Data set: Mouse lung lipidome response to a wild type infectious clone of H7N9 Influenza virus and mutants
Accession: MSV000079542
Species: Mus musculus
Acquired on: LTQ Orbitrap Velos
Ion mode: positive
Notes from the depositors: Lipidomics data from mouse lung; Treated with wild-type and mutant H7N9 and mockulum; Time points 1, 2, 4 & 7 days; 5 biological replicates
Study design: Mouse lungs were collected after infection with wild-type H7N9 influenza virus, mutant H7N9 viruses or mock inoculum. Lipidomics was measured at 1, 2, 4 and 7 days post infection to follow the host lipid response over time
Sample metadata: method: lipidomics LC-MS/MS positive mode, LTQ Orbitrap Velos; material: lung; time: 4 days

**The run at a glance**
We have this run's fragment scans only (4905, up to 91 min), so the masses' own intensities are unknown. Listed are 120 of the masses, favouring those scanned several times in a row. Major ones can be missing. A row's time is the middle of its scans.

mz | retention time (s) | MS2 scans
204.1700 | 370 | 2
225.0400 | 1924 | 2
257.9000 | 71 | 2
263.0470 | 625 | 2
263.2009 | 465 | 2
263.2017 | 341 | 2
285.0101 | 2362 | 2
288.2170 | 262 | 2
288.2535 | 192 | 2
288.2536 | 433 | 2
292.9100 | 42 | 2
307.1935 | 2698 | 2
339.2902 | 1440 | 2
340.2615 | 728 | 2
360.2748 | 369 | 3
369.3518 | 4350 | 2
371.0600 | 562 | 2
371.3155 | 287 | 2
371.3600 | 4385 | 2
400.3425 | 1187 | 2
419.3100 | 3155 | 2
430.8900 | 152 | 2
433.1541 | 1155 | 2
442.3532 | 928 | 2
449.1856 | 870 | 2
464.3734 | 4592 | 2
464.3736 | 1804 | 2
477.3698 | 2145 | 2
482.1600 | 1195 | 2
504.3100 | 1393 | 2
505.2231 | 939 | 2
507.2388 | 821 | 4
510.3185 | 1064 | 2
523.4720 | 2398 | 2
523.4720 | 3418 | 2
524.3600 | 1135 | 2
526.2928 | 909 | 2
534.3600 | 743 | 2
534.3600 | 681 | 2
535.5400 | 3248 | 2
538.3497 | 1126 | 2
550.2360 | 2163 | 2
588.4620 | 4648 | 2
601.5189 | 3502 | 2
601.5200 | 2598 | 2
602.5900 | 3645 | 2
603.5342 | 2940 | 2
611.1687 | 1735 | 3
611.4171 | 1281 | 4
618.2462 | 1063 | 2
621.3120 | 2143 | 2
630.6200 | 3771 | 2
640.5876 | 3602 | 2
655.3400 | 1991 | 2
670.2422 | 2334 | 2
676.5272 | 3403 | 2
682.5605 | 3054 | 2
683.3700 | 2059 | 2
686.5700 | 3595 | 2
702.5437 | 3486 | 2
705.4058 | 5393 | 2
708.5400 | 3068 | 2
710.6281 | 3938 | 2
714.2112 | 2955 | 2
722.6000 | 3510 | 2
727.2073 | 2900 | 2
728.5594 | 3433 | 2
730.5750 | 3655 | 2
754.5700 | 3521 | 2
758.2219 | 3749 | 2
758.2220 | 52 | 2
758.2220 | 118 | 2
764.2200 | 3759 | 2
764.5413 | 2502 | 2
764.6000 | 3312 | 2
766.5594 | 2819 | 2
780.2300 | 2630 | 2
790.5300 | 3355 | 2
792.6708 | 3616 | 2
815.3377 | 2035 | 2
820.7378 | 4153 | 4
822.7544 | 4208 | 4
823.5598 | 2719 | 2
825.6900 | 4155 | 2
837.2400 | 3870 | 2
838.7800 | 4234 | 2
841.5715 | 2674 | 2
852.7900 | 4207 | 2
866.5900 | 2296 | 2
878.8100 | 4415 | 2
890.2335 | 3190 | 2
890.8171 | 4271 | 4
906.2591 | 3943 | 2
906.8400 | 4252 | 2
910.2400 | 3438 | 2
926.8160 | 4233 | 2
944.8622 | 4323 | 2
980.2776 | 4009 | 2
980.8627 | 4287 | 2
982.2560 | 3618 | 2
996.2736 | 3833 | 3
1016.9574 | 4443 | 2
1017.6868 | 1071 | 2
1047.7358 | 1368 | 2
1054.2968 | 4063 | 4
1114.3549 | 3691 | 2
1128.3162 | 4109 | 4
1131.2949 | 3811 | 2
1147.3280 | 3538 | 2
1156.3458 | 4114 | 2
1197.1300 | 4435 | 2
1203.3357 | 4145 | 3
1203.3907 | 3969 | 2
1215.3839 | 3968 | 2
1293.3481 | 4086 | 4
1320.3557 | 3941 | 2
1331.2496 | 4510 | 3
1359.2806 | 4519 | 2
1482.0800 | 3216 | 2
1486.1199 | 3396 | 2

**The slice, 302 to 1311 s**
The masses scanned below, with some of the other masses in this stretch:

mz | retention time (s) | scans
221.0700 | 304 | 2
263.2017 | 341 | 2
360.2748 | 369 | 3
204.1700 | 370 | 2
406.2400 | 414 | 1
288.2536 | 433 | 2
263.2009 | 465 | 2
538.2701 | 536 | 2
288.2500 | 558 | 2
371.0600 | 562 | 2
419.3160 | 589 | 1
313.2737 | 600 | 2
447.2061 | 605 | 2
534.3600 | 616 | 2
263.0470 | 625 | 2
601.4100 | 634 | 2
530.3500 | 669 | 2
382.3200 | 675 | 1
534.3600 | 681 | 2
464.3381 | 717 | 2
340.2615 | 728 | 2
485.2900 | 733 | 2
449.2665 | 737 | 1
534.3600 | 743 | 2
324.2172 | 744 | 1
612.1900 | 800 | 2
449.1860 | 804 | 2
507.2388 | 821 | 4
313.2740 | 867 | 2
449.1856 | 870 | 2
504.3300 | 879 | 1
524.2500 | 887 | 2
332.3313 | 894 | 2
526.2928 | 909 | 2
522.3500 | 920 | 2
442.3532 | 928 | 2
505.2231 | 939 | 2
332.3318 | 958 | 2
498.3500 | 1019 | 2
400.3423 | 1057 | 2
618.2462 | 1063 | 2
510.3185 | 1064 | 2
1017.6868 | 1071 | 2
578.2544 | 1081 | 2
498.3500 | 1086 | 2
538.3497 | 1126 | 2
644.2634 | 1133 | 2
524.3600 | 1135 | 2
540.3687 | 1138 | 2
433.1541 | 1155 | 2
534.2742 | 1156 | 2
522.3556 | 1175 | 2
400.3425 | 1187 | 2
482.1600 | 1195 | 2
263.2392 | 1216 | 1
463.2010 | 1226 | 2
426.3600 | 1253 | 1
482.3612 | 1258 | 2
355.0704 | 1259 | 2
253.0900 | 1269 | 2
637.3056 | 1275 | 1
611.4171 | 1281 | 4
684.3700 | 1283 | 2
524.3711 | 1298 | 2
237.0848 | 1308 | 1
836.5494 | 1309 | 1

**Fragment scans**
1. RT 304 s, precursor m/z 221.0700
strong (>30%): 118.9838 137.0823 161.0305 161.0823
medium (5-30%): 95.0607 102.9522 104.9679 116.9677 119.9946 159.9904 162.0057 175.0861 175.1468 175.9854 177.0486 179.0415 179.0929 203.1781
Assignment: Fragments with one fitting formula: 95.0607 C5H7N2+.

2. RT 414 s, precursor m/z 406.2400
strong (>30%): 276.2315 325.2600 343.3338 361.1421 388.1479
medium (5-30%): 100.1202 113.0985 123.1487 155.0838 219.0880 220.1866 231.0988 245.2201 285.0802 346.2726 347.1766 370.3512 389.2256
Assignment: Unassigned.

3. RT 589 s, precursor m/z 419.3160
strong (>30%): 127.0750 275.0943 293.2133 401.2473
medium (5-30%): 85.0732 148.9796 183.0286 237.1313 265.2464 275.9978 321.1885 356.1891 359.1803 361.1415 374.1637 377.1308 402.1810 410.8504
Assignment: Ion formula probably C26H43O4+. Some main peaks are unassigned, so the spectrum may be mixed.

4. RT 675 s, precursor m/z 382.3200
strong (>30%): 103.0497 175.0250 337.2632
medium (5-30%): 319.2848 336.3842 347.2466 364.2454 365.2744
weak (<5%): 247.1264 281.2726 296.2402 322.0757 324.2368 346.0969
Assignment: Neutral losses: C2H7N to 337.2632. Fragments with one fitting formula: 103.0497 C3H7N2O2+.

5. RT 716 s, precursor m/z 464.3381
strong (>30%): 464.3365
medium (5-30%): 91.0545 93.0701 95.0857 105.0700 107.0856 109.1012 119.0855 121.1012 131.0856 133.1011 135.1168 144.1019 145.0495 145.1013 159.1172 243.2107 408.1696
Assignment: A weak lead: CAR 20:4;O, C27H45NO5, [M+H]+.
Peaks:
464.3365 = precursor
243.2107 = C18H27+
159.1172 = C12H15+
145.1013 = C11H13+
145.0495 = C6H9O4+
144.1019 = C7H14NO2+
135.1168 = C10H15+
133.1011 = C10H13+
131.0856 = C10H11+
121.1012 = C9H13+
119.0855 = C9H11+
109.1012 = C8H13+
107.0856 = C8H11+
105.0700 = C8H9+
95.0857 = C7H11+
93.0701 = C7H9+
91.0545 = C7H7+

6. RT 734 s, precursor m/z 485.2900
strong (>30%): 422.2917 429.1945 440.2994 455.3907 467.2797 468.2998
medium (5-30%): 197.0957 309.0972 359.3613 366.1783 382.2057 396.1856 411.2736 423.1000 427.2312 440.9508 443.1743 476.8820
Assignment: Ion formula probably C29H41O6+.

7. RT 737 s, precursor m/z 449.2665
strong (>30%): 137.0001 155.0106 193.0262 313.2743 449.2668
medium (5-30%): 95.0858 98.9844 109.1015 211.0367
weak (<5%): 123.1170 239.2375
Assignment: Formula candidates: C22H42O7P+, score 0.52. Top candidate: [M+H]+ of C22H41O7P. Assuming C22H42O7P+: fragments: 313.2743 C19H37O3+, 211.0367 C6H12O6P+, 193.0262 C6H10O5P+, 155.0106 C3H8O5P+, 137.0001 C3H6O4P+, 109.1015 C8H13+, 98.9844 H4O4P+, 95.0858 C7H11+.

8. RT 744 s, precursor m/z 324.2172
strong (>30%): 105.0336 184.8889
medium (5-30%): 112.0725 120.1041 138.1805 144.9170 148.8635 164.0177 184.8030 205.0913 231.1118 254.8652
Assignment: Ion formula probably C18H30NO4+.

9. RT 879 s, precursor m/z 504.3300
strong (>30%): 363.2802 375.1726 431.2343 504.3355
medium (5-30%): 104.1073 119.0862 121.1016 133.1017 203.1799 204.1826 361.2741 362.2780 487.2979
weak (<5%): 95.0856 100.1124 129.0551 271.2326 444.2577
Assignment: Fragments with one fitting formula: 133.1017 C10H13+, 121.1016 C9H13+, 119.0862 C9H11+, 104.1073 C5H14NO+.

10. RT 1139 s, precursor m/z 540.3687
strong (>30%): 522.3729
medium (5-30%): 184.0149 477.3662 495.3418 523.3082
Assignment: Composition C26H55NO8P+; not identified further. This scan alone may not settle the call. Some main peaks are unassigned, so the spectrum may be mixed.

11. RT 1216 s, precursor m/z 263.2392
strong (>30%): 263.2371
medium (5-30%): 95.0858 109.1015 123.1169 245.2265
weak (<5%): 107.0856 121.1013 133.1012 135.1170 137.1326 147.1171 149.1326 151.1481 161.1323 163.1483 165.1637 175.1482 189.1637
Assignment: Fragments with one fitting formula: 147.1171 C11H15+, 109.1015 C8H13+, 95.0858 C7H11+.

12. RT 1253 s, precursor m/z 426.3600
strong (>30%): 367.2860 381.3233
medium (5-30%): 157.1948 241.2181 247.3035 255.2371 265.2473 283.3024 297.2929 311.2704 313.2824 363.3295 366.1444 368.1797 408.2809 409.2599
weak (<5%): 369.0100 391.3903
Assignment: Neutral losses: C3H9N to 367.2860. Fragments with one fitting formula: 157.1948 C11H25+.

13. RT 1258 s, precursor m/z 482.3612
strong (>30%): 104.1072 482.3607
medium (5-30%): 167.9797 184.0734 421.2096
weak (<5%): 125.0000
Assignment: Likely the lipid LPC O-16:0 (C24H52NO6P, [M+H]+).
Peaks:
482.3607 = precursor
184.0734 = C5H15NO4P+
104.1072 = C5H14NO+

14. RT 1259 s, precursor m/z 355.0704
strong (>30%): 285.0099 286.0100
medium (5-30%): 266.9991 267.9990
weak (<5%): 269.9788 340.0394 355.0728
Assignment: Reads as siloxane background ion. This scan alone may not settle the call.

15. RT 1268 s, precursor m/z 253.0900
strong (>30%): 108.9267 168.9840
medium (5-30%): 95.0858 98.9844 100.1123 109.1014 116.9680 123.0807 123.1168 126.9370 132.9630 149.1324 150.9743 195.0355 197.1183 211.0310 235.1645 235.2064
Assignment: Fragments with one fitting formula: 149.1324 C11H17+, 123.1168 C9H15+, 123.0807 C8H11O+, 109.1014 C8H13+, 95.0858 C7H11+.

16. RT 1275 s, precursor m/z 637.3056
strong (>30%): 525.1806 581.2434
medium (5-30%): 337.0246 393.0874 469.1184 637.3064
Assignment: Neutral losses: C4H8 to 581.2434. Formula candidates: C27H50NaO15+, score 0.33.

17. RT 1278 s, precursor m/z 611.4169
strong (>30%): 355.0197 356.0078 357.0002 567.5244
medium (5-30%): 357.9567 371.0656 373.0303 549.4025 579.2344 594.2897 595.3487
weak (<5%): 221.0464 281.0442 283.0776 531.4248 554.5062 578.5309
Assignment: Reads as siloxane background ion. This scan alone may not settle the call.

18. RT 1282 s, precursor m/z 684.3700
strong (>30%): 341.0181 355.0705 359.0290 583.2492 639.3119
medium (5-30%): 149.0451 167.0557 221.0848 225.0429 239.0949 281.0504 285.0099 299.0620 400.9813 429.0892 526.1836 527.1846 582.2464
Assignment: Reads as siloxane background ion.

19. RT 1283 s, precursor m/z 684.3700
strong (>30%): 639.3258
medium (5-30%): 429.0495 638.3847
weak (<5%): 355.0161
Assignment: Reads as siloxane background ion. This scan alone may not settle the call.

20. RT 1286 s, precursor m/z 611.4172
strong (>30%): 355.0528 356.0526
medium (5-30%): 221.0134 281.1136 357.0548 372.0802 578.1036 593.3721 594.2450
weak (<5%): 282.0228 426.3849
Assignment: Reads as siloxane background ion. This scan alone may not settle the call.

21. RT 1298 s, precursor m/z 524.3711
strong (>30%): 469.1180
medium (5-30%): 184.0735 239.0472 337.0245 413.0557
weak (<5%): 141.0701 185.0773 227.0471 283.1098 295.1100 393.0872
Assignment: Composition C26H55NO7P+; not identified further. Some main peaks are unassigned, so the spectrum may be mixed.

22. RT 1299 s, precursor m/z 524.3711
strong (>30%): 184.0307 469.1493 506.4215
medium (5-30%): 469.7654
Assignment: Ion formula probably C26H55NO7P+. Some main peaks are unassigned, so the spectrum may be mixed.

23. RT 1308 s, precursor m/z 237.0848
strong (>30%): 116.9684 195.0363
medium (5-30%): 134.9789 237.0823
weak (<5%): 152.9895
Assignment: Probably not a sample metabolite as such: calcium adduct ion, CaC8H21O3S+.

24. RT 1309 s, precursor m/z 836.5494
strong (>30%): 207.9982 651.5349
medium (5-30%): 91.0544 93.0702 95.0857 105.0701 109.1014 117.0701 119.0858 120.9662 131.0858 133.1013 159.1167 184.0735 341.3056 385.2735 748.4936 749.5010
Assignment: Fragments with one fitting formula: 159.1167 C12H15+, 133.1013 C10H13+, 131.0858 C10H11+, 119.0858 C9H11+, 117.0701 C9H9+, 109.1014 C8H13+, 105.0701 C8H9+, 95.0857 C7H11+, 93.0702 C7H9+, 91.0544 C7H7+.

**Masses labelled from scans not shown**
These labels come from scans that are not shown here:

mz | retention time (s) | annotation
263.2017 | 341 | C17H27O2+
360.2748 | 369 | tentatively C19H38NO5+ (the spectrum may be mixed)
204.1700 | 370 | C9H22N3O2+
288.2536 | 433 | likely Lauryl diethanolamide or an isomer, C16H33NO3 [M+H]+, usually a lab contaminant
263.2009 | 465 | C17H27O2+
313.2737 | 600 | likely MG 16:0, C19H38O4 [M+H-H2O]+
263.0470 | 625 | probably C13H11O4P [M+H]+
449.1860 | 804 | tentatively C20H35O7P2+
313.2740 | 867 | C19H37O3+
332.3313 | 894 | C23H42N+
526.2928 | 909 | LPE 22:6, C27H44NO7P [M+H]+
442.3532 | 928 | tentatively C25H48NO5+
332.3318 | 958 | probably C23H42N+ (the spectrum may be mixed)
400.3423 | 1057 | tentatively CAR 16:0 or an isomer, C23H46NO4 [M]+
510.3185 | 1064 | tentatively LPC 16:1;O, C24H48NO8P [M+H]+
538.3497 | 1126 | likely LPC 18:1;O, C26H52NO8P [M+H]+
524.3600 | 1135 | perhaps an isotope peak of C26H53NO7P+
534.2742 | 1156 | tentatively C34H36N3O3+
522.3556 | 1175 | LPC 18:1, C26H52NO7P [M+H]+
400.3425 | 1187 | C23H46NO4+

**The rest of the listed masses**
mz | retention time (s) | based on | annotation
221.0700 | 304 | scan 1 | not assigned
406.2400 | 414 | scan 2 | not assigned
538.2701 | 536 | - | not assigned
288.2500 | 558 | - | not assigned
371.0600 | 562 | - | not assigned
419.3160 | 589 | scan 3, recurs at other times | tentatively C26H43O4+ (the spectrum may be mixed) (perhaps background, or a peak's tail)
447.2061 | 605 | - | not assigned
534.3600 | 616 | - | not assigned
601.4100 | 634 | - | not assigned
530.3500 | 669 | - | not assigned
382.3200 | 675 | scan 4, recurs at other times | not assigned (perhaps background, or a peak's tail)
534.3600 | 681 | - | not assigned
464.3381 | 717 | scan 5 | tentatively CAR 20:4;O, C27H45NO5 [M+H]+
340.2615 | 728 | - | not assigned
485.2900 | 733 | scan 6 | tentatively C29H41O6+
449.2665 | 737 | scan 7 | not assigned
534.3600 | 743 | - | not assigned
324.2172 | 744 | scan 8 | tentatively C18H30NO4+
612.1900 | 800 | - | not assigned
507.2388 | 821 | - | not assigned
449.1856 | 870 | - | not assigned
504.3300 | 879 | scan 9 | not assigned
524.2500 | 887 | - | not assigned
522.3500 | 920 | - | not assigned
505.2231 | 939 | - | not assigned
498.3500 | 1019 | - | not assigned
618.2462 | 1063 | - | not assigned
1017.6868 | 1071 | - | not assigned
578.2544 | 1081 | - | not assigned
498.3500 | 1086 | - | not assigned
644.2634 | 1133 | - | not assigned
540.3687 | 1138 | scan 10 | probably C26H55NO8P+ (the spectrum may be mixed)
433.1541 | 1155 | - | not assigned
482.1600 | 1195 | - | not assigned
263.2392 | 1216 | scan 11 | not assigned
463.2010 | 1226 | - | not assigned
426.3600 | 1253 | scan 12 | not assigned
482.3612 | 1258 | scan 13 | likely LPC O-16:0, C24H52NO6P [M+H]+
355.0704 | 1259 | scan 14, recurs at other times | probably a siloxane background ion (perhaps background, or a peak's tail)
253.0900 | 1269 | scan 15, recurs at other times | not assigned (perhaps background, or a peak's tail)
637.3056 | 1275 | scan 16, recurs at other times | not assigned (perhaps background, or a peak's tail)
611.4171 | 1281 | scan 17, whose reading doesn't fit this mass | not assigned
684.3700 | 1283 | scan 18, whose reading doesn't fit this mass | not assigned
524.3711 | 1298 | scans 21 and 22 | probably C26H55NO7P+ (the spectrum may be mixed)
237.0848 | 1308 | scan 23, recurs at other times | probably a calcium adduct ion (perhaps background, or a peak's tail)
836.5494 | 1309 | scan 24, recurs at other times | not assigned (perhaps background, or a peak's tail)